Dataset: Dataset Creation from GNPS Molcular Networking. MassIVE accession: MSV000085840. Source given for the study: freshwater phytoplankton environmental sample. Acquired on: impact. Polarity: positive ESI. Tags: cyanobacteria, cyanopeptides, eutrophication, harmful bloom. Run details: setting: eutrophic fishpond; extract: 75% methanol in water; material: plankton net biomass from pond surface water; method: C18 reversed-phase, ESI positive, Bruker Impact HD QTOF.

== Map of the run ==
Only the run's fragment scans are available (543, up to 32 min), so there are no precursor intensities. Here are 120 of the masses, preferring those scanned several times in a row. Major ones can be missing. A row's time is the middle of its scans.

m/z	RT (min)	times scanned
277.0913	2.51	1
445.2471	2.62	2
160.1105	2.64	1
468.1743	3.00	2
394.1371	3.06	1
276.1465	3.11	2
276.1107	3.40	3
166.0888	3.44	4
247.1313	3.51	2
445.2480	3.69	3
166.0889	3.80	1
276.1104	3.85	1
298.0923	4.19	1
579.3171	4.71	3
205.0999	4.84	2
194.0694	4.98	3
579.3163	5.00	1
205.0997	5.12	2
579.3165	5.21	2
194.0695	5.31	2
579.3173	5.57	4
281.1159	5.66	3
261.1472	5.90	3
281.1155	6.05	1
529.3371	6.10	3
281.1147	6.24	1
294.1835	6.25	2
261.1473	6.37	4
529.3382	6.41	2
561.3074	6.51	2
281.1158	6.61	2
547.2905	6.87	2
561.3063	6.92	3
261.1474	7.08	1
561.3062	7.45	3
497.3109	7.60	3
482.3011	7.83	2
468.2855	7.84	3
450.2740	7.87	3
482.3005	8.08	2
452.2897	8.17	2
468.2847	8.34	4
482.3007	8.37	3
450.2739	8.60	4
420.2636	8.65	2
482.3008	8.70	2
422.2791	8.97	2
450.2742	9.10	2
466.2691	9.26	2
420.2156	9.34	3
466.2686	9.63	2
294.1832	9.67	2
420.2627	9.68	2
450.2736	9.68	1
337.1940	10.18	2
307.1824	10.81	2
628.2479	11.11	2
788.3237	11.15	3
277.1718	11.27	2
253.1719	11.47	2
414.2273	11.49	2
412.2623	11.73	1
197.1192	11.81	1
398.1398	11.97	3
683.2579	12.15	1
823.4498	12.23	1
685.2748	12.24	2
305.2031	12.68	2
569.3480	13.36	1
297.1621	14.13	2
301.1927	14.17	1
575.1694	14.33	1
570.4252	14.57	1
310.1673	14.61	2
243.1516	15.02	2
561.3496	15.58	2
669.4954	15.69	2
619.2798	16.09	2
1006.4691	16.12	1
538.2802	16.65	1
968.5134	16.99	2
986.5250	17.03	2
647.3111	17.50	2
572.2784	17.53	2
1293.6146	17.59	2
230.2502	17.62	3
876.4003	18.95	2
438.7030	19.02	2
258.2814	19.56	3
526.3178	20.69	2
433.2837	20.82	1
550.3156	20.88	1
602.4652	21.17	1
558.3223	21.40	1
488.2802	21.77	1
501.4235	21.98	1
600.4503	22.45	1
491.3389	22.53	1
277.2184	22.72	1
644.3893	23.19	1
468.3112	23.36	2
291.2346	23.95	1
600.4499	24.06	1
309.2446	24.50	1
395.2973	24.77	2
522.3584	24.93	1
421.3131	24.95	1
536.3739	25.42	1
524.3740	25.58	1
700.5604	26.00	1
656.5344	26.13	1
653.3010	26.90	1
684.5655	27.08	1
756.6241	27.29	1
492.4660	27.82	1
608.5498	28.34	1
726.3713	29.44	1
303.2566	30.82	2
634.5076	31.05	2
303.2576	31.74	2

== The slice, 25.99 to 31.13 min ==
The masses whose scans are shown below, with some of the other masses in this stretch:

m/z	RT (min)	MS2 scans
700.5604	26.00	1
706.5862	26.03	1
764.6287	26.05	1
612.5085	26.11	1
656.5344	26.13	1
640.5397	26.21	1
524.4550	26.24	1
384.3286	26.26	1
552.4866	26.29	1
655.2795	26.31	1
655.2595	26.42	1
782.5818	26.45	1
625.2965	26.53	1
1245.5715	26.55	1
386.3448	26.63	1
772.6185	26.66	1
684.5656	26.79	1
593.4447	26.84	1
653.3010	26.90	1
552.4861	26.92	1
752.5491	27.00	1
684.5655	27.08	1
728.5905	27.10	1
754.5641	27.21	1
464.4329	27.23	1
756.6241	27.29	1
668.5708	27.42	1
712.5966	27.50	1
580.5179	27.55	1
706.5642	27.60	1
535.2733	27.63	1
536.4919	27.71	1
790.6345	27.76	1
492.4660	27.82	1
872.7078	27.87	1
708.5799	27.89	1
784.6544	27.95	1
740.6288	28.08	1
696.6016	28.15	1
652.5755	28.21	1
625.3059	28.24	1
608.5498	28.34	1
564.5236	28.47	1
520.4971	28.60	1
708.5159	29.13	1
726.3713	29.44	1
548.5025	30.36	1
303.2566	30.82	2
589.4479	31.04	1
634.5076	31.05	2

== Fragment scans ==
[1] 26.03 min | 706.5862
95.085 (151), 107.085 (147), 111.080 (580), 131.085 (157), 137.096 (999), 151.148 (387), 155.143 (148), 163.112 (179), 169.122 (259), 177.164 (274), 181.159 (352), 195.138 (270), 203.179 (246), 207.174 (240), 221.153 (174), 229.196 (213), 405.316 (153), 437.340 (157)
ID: Candidate ion formulas, none certain: C39H80NO9+, score 0.66. Assuming C39H80NO9+: fragments: 229.196 C17H25+, 221.153 C14H21O2+, 207.174 C14H23O+, 203.179 C15H23+, 195.138 C12H19O2+, 181.159 C12H21O+, 177.164 C13H21+, 169.122 C10H17O2+, 163.112 C11H15O+, 155.143 C10H19O+, 151.148 C11H19+, 137.096 C9H13O+, 131.085 C10H11+, 111.080 C7H11O+, 107.085 C8H11+, 95.085 C7H11+.

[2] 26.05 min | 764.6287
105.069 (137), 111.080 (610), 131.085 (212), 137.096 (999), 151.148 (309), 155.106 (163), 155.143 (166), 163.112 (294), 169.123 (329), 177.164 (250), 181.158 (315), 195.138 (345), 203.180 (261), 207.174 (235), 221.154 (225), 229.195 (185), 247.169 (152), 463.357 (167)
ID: Small ions: 155.143 C10H19O+, 151.148 C11H19+, 131.085 C10H11+, 105.069 C8H9+.

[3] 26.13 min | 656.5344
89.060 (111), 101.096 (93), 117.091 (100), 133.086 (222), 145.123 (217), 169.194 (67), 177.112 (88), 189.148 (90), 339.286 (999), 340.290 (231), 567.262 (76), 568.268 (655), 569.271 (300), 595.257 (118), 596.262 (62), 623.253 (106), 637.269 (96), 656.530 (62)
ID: Tentative composition C34H74NO10+. Much of the strong signal is not assigned to this ion.

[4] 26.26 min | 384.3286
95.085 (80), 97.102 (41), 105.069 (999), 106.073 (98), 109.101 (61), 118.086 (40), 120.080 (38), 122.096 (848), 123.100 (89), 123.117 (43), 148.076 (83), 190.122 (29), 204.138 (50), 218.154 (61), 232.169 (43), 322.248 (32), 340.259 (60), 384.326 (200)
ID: C26H42NO+; most likely C26H41NO as [M+H]+. No structure assigned. Class: Fatty Acyls.
Fragment ions: 95.085 C7H11+; 97.102 C7H13+; 105.069 C8H9+; 109.101 C8H13+; 122.096 C8H12N+; 123.117 C9H15+; 148.076 C9H10NO+; 204.138 C13H18NO+; 218.154 C14H20NO+; 232.169 C15H22NO+; 384.326 C26H42NO+ (precursor)

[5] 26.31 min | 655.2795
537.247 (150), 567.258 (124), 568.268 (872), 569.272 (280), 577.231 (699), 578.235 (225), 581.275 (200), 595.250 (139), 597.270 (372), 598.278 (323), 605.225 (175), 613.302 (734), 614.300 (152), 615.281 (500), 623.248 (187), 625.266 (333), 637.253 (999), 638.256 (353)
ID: Precursor loses CH2O to 625.266, CH4O to 623.248, C2H2O3 to 581.275.

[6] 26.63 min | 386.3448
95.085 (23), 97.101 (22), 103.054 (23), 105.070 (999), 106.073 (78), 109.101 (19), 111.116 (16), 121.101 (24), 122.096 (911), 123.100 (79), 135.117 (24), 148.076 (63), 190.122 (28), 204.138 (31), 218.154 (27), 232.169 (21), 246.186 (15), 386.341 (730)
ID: The ion is C26H44NO+.
Fragment ions: 105.070 C8H9+; 122.096 C8H12N+; 148.076 C9H10NO+; 386.341 C26H44NO+ (precursor)

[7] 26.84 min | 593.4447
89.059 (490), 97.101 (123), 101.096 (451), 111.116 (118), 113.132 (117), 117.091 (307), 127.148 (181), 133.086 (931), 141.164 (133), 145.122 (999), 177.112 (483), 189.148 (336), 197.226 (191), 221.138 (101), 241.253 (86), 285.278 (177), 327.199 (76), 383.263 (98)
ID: Tentative composition C35H61O7+.
Fragment ions: 97.101 C7H13+; 101.096 C6H13O+; 111.116 C8H15+; 113.132 C8H17+; 117.091 C6H13O2+; 127.148 C9H19+; 141.164 C10H21+; 145.122 C8H17O2+; 189.148 C10H21O3+; 197.226 C14H29+; 241.253 C16H33O+; 285.278 C18H37O2+

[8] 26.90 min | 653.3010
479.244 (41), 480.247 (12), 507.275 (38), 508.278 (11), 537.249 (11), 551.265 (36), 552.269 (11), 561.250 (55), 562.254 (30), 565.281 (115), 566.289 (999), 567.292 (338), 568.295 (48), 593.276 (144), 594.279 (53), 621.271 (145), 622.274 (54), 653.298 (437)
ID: C37H41N4O7+; most likely C37H40N4O7 as [M+H]+. No structure assigned. Class: Tetrapyrroles and derivatives.
Candidates for C37H40N4O7 [M+H]+, with the chance of each: 0.15 C=Cc1c(C)c2cc3nc(c4c5nc(cc6[nH]c(cc1[nH]2)c(C)c6CC)C(C)=C5C(=O)OC4(OC)C(=O)OC)C(CCC(=O)OC)C3C; 0.05 C=Cc1c(C)c2cc3nc(c(C(=O)C(=O)OC)c4nc(cc5[nH]c(cc1[nH]2)c(C)c5CC)C(C)=C4C(=O)OC)C(CCC(=O)OC)C3C (in silico); 0.80 none of these
Fragment ions: 561.250 C34H33N4O4+ (loss of C3H8O3); 565.281 C34H37N4O4+ (loss of C3H4O3); 593.276 C35H37N4O5+ (loss of C2H4O2); 621.271 C36H37N4O6+ (loss of CH4O); 653.298 C37H41N4O7+ (precursor)

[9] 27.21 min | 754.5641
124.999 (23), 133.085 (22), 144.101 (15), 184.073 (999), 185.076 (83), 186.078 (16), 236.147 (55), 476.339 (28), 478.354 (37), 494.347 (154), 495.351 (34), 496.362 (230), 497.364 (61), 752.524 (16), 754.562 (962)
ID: Level 3: DGTS 36:7 | C46H75NO7 | [M+H]+.
Fragment ions: 494.347 C28H48NO6+; 496.362 C28H50NO6+; 754.562 C46H76NO7+ (precursor)

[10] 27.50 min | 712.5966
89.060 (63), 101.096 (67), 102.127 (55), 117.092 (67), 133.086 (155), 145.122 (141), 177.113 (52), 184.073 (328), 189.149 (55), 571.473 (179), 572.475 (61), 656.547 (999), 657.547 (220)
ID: Small ions: 133.086 C6H13O3+, 117.092 C6H13O2+, 102.127 C6H16N+, 89.060 C4H9O2+. Often a marker: 133.086 (polyethylene glycol unit); isomers are possible.

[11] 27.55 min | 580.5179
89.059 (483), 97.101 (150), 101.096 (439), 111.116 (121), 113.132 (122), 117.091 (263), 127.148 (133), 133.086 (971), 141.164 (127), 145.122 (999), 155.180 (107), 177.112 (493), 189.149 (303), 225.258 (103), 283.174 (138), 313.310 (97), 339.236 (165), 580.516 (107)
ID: Likely CCCCCCCCCCCCCCCCOCCOCCOCCOCCOCCOCCOCCCC or a close isomer (C32H66O7, [M+NH4]+).
Fragment ions: 97.101 C7H13+; 101.096 C6H13O+; 111.116 C8H15+; 113.132 C8H17+; 117.091 C6H13O2+; 127.148 C9H19+; 141.164 C10H21+; 145.122 C8H17O2+; 155.180 C11H23+; 189.149 C10H21O3+; 225.258 C16H33+; 283.174 C12H27O7+; 313.310 C20H41O2+; 339.236 C16H35O7+; 580.516 C32H70NO7+ (precursor)

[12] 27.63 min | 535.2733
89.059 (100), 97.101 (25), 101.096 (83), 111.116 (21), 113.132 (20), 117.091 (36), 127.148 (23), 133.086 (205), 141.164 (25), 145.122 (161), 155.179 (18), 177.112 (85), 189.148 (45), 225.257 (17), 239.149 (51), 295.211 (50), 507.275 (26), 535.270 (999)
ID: Precursor loses CO to 507.275. Small ions: 155.179 C11H23+, 141.164 C10H21+, 127.148 C9H19+, 113.132 C8H17+, 111.116 C8H15+, 97.101 C7H13+, 89.059 C4H9O2+. Often a marker: 89.059 (polyethylene glycol unit); isomers are possible. Candidate ion formulas, none certain: C32H39O7+, score 0.25.

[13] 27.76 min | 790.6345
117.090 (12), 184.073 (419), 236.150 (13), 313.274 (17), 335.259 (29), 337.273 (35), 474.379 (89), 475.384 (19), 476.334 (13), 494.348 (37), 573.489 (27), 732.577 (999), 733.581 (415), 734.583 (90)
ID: The ion is C44H89NO8P+. Much of the strong signal is not assigned to this ion.

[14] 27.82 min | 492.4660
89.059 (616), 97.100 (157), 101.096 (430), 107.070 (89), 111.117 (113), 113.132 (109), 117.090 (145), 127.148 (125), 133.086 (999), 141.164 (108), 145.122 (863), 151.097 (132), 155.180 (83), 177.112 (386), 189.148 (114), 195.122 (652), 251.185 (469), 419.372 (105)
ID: Small ions: 155.180 C11H23+, 141.164 C10H21+, 127.148 C9H19+, 113.132 C8H17+, 111.117 C8H15+, 107.070 C4H11O3+, 97.100 C7H13+, 89.059 C4H9O2+. Often a marker: 89.059 (polyethylene glycol unit); isomers are possible.

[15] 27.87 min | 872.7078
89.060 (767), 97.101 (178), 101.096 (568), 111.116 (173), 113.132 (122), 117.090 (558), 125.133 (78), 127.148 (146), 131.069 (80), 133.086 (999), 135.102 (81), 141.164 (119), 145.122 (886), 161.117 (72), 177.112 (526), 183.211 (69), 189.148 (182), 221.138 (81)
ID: Tentatively CCCCCCCCCCCCCCCCCCOCCOCCOCCOCCOCCOCCOCCOCCOCCOCCOCCOCCOCCCC or a related isomer (C46H94O13, [M+NH4]+). Class: Organooxygen compounds.
Fragment ions: 97.101 C7H13+; 101.096 C6H13O+; 111.116 C8H15+; 113.132 C8H17+; 117.090 C6H13O2+; 125.133 C9H17+; 127.148 C9H19+; 131.069 C6H11O3+; 135.102 C6H15O3+; 141.164 C10H21+; 145.122 C8H17O2+; 161.117 C8H17O3+; 183.211 C13H27+; 189.148 C10H21O3+

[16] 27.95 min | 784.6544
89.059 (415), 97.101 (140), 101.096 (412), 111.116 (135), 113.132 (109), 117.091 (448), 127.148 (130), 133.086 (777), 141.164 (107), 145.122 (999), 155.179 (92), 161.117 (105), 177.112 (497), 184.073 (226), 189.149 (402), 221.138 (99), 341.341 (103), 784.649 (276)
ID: Tentatively CCCCCCCCCCCCCCCCCCOCCOCCOCCOCCOCCOCCOCCOCCOCCOCCOCCCC or a related isomer (C42H86O11, [M+NH4]+). Class: Organooxygen compounds.
Fragment ions: 97.101 C7H13+; 101.096 C6H13O+; 111.116 C8H15+; 113.132 C8H17+; 117.091 C6H13O2+; 127.148 C9H19+; 141.164 C10H21+; 145.122 C8H17O2+; 155.179 C11H23+; 161.117 C8H17O3+; 189.149 C10H21O3+; 341.341 C22H45O2+; 784.649 C42H90NO11+ (precursor)

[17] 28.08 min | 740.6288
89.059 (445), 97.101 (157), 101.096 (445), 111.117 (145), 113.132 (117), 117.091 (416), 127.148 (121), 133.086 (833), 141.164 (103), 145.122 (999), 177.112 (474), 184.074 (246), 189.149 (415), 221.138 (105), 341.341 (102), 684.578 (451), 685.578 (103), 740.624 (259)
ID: Tentatively CCCCCCCCCCCCCCCCCCOCCOCCOCCOCCOCCOCCOCCOCCOCCOCCCC or a related isomer (C40H82O10, [M+NH4]+). Class: Organooxygen compounds.
Fragment ions: 97.101 C7H13+; 101.096 C6H13O+; 111.117 C8H15+; 113.132 C8H17+; 117.091 C6H13O2+; 127.148 C9H19+; 141.164 C10H21+; 145.122 C8H17O2+; 189.149 C10H21O3+; 341.341 C22H45O2+; 740.624 C40H86NO10+ (precursor)

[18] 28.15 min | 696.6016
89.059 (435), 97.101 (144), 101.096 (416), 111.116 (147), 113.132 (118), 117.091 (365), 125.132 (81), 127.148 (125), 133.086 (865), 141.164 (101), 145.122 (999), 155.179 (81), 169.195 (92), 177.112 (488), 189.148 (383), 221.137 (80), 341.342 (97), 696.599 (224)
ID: Tentatively CCCCCCCCCCCCCCCCCCOCCOCCOCCOCCOCCOCCOCCOCCOCCCC or a related isomer (C38H78O9, [M+NH4]+). Class: Organooxygen compounds.
Fragment ions: 97.101 C7H13+; 101.096 C6H13O+; 111.116 C8H15+; 113.132 C8H17+; 117.091 C6H13O2+; 125.132 C9H17+; 127.148 C9H19+; 141.164 C10H21+; 145.122 C8H17O2+; 155.179 C11H23+; 169.195 C12H25+; 189.148 C10H21O3+; 341.342 C22H45O2+; 696.599 C38H82NO9+ (precursor)

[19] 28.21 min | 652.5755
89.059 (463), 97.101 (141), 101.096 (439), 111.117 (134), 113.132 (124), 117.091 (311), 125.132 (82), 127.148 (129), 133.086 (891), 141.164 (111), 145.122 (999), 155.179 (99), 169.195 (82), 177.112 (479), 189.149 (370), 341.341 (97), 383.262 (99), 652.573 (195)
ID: Tentatively CCCCCCCCCCCCCCCCCCOCCOCCOCCOCCOCCOCCOCCOCCCC or a related isomer (C36H74O8, [M+NH4]+). Class: Organooxygen compounds.
Fragment ions: 97.101 C7H13+; 101.096 C6H13O+; 111.117 C8H15+; 113.132 C8H17+; 117.091 C6H13O2+; 125.132 C9H17+; 127.148 C9H19+; 141.164 C10H21+; 145.122 C8H17O2+; 155.179 C11H23+; 169.195 C12H25+; 189.149 C10H21O3+; 341.341 C22H45O2+; 383.262 C18H39O8+; 652.573 C36H78NO8+ (precursor)

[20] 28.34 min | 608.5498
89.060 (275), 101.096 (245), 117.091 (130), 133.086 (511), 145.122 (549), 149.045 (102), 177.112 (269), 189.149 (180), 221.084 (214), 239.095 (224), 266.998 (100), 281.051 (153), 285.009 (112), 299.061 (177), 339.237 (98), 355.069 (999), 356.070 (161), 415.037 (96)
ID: Small ions: 89.060 C4H9O2+. Often a marker: 89.060 (polyethylene glycol unit); isomers are possible.

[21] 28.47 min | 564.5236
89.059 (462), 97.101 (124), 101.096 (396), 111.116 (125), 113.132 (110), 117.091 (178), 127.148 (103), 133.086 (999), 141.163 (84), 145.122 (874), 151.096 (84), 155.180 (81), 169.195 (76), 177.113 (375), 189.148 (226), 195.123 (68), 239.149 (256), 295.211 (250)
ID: Small ions: 169.195 C12H25+, 155.180 C11H23+, 141.163 C10H21+, 127.148 C9H19+, 113.132 C8H17+, 111.116 C8H15+, 97.101 C7H13+, 89.059 C4H9O2+. Often a marker: 89.059 (polyethylene glycol unit); isomers are possible.

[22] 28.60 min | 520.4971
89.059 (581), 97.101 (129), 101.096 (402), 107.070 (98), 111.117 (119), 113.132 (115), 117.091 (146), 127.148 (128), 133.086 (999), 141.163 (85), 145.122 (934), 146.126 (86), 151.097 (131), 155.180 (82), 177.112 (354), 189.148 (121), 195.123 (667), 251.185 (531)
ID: Tentatively 1-[2-[2-[2-(2-butoxyethoxy)ethoxy]ethoxy]ethoxy]octadecane, CCCCCCCCCCCCCCCCCCOCCOCCOCCOCCOCCCC or a related isomer (C30H62O5, [M+NH4]+).
Fragment ions: 97.101 C7H13+; 101.096 C6H13O+; 107.070 C4H11O3+; 111.117 C8H15+; 113.132 C8H17+; 117.091 C6H13O2+; 127.148 C9H19+; 141.163 C10H21+; 145.122 C8H17O2+; 151.097 C6H15O4+; 155.180 C11H23+; 189.148 C10H21O3+; 195.123 C8H19O5+; 251.185 C12H27O5+

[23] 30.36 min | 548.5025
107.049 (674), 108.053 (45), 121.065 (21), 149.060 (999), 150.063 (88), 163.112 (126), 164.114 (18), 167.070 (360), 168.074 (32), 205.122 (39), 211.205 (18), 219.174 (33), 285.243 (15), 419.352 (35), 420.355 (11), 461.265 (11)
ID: Likely Irganox 1076, CCCCCCCCCCCCCCCCCCOC(=O)CCc1cc(C(C)(C)C)c(O)c(C(C)(C)C)c1 or a close isomer (C35H62O3, [M+NH4]+). Class: Fatty Acyls.
Fragment ions: 107.049 C7H7O+; 149.060 C9H9O2+; 163.112 C11H15O+; 167.070 C9H11O3+

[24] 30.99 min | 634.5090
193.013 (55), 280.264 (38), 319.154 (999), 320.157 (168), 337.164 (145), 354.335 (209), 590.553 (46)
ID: The ion is C38H68NO6+. Class: Benzene and substituted derivatives.
Fragment ions: 193.013 C9H5O5+; 319.154 C18H23O5+; 337.164 C18H25O6+; 354.335 C22H44NO2+

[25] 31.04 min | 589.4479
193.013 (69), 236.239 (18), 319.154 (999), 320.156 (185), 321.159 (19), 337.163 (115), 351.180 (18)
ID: C36H61O6+; most likely C36H60O6 as [M+H]+. No structure assigned. Class: Benzene and substituted derivatives.
Candidates for C36H60O6 [M+H]+, with the chance of each: 0.22 trinonyl benzene-1,2,4-tricarboxylate, CCCCCCCCCOC(=O)c1ccc(C(=O)OCCCCCCCCC)c(C(=O)OCCCCCCCCC)c1; 0.17 tris(7-methyloctyl) benzene-1,2,4-tricarboxylate, CC(C)CCCCCCOC(=O)c1ccc(C(=O)OCCCCCCC(C)C)c(C(=O)OCCCCCCC(C)C)c1; 0.03 trinonyl benzene-1,2,3-tricarboxylate, CCCCCCCCCOC(=O)c1cccc(C(=O)OCCCCCCCCC)c1C(=O)OCCCCCCCCC; 0.58 none of these
Fragment ions: 193.013 C9H5O5+; 319.154 C18H23O5+; 337.163 C18H25O6+

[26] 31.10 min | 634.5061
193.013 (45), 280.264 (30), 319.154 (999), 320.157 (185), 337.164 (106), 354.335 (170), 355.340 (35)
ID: C38H68NO6+; most likely C38H64O6 as [M+NH4]+. No structure assigned. Class: Benzene and substituted derivatives.
Candidates for C38H64O6 [M+NH4]+, with the chance of each: 0.06 CCCCCCCCCCOC(=O)c1ccc(C(=O)OCCCCCCCCC)cc1C(=O)OCCCCCCCCCC (in silico); 0.04 CC(C)CCCCCCCOC(=O)c1ccc(C(=O)OCCCCCCCC(C)C)c(C(=O)OCCCCCCC(C)C)c1 (in silico); 0.90 none of these
Fragment ions: 193.013 C9H5O5+; 319.154 C18H23O5+; 337.164 C18H25O6+; 354.335 C22H44NO2+

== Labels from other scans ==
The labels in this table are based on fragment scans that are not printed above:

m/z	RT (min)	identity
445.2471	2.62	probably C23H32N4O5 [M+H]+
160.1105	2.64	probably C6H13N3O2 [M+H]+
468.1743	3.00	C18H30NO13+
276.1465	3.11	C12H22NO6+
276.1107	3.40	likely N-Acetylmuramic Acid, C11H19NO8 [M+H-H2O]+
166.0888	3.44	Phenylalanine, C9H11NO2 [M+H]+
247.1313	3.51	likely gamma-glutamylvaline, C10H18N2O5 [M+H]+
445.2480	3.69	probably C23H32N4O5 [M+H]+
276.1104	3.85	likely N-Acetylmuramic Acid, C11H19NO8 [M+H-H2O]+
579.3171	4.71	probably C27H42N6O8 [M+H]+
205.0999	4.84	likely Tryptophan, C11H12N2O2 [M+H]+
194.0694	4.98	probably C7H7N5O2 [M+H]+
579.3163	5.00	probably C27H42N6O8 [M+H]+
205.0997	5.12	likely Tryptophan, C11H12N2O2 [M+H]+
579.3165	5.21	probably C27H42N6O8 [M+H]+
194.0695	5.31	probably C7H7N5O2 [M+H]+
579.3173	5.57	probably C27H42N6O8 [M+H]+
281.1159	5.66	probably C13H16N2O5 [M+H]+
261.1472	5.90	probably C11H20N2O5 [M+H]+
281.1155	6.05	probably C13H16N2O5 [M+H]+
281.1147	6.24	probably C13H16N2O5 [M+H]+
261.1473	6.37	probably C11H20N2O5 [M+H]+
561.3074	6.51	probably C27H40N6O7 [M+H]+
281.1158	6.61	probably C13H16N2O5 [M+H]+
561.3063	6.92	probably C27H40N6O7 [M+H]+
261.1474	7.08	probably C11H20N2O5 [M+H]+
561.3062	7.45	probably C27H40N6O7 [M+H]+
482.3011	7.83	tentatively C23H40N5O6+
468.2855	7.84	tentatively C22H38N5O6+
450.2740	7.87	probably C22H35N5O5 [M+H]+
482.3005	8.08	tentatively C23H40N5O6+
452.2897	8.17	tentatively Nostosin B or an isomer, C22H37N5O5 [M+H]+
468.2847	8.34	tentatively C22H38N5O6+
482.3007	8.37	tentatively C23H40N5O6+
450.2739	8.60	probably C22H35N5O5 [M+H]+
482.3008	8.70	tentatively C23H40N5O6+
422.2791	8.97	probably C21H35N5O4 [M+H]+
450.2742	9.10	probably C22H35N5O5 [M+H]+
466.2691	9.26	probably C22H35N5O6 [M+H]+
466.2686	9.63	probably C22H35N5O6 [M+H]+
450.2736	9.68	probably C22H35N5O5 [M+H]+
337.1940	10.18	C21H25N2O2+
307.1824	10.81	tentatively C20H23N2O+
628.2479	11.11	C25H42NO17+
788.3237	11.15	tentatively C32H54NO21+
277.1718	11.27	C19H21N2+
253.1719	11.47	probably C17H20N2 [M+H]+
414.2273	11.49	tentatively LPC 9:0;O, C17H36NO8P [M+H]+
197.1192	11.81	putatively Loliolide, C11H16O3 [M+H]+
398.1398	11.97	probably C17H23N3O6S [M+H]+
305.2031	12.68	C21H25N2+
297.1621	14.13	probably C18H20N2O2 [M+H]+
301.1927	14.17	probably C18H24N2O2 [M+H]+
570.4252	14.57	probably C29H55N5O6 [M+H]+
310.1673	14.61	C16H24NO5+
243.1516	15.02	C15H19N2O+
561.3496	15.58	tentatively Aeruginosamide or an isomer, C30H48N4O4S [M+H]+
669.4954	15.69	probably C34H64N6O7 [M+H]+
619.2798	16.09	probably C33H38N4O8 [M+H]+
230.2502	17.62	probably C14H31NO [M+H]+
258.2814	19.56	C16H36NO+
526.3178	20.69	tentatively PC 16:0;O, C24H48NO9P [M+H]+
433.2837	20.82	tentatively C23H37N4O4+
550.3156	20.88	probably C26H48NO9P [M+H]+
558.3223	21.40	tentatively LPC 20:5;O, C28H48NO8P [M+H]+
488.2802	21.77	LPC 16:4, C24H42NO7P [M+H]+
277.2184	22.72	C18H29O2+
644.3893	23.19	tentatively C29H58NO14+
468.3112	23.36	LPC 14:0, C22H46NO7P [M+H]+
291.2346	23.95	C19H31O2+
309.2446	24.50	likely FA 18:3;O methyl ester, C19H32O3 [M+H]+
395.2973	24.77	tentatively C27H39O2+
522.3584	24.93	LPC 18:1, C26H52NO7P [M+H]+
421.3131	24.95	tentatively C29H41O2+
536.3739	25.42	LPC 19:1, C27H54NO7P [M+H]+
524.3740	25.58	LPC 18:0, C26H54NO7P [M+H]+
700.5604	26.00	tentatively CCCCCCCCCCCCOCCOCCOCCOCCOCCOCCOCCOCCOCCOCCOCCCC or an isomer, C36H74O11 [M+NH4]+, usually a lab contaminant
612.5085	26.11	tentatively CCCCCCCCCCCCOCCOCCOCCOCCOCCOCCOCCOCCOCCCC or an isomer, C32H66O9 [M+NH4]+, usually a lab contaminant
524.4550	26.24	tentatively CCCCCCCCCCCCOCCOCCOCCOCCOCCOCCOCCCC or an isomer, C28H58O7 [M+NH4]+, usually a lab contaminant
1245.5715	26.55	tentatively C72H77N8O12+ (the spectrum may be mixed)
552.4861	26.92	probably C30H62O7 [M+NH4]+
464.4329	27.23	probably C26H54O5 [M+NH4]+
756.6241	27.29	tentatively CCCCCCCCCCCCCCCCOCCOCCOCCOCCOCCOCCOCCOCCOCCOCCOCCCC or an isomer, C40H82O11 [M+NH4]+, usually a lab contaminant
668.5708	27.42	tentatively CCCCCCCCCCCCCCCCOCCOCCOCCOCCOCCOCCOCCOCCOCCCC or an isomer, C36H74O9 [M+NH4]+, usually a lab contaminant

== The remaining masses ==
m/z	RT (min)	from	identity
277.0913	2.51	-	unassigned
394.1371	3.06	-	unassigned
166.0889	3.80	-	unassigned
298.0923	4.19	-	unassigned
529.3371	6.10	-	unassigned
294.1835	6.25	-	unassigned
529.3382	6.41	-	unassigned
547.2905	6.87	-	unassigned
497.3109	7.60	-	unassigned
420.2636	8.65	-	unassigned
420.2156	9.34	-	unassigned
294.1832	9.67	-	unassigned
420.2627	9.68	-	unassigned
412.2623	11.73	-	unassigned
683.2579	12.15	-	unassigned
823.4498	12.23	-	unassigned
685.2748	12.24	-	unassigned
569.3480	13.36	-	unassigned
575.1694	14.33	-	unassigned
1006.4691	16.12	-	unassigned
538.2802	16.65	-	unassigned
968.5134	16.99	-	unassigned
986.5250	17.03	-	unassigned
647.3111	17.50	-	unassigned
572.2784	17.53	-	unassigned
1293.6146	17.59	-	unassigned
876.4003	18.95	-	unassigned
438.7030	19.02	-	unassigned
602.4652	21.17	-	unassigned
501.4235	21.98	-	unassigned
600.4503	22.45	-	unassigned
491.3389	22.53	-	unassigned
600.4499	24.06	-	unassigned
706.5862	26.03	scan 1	unassigned
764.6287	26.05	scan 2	unassigned
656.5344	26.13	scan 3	tentatively C34H74NO10+ (the spectrum may be mixed)
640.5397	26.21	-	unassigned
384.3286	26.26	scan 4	probably C26H41NO [M+H]+
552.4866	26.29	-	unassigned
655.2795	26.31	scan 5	unassigned
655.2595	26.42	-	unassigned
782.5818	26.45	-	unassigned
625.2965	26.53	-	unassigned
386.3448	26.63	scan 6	C26H44NO+
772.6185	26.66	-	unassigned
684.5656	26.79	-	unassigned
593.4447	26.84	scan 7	tentatively C35H61O7+
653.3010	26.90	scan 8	probably C37H40N4O7 [M+H]+
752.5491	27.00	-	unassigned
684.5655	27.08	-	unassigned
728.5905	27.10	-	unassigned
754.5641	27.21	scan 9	DGTS 36:7, C46H75NO7 [M+H]+
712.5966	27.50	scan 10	unassigned
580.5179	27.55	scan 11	likely CCCCCCCCCCCCCCCCOCCOCCOCCOCCOCCOCCOCCCC or an isomer, C32H66O7 [M+NH4]+, usually a lab contaminant
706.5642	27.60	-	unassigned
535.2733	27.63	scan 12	unassigned
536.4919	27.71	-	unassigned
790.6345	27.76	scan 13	probably C44H89NO8P+ (the spectrum may be mixed)
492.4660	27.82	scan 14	unassigned
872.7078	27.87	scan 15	tentatively CCCCCCCCCCCCCCCCCCOCCOCCOCCOCCOCCOCCOCCOCCOCCOCCOCCOCCOCCCC or an isomer, C46H94O13 [M+NH4]+, usually a lab contaminant
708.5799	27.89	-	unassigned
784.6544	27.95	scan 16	tentatively CCCCCCCCCCCCCCCCCCOCCOCCOCCOCCOCCOCCOCCOCCOCCOCCOCCCC or an isomer, C42H86O11 [M+NH4]+, usually a lab contaminant
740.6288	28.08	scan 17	tentatively CCCCCCCCCCCCCCCCCCOCCOCCOCCOCCOCCOCCOCCOCCOCCOCCCC or an isomer, C40H82O10 [M+NH4]+, usually a lab contaminant
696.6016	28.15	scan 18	tentatively CCCCCCCCCCCCCCCCCCOCCOCCOCCOCCOCCOCCOCCOCCOCCCC or an isomer, C38H78O9 [M+NH4]+, usually a lab contaminant
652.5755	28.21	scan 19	tentatively CCCCCCCCCCCCCCCCCCOCCOCCOCCOCCOCCOCCOCCOCCCC or an isomer, C36H74O8 [M+NH4]+, usually a lab contaminant
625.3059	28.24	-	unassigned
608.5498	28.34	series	probably an ethoxylated polymer, one of a series 44.026 Da apart in neutral mass
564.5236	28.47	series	probably an ethoxylated polymer, one of a series 44.026 Da apart in neutral mass
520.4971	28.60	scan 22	tentatively 1-[2-[2-[2-(2-butoxyethoxy)ethoxy]ethoxy]ethoxy]octadecane or an isomer, C30H62O5 [M+NH4]+, usually a lab contaminant
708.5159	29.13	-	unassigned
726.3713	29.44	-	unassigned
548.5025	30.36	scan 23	likely Irganox 1076 or an isomer, C35H62O3 [M+NH4]+, usually a lab contaminant
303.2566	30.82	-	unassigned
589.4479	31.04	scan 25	probably C36H60O6 [M+H]+
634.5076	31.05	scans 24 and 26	probably C38H64O6 [M+NH4]+
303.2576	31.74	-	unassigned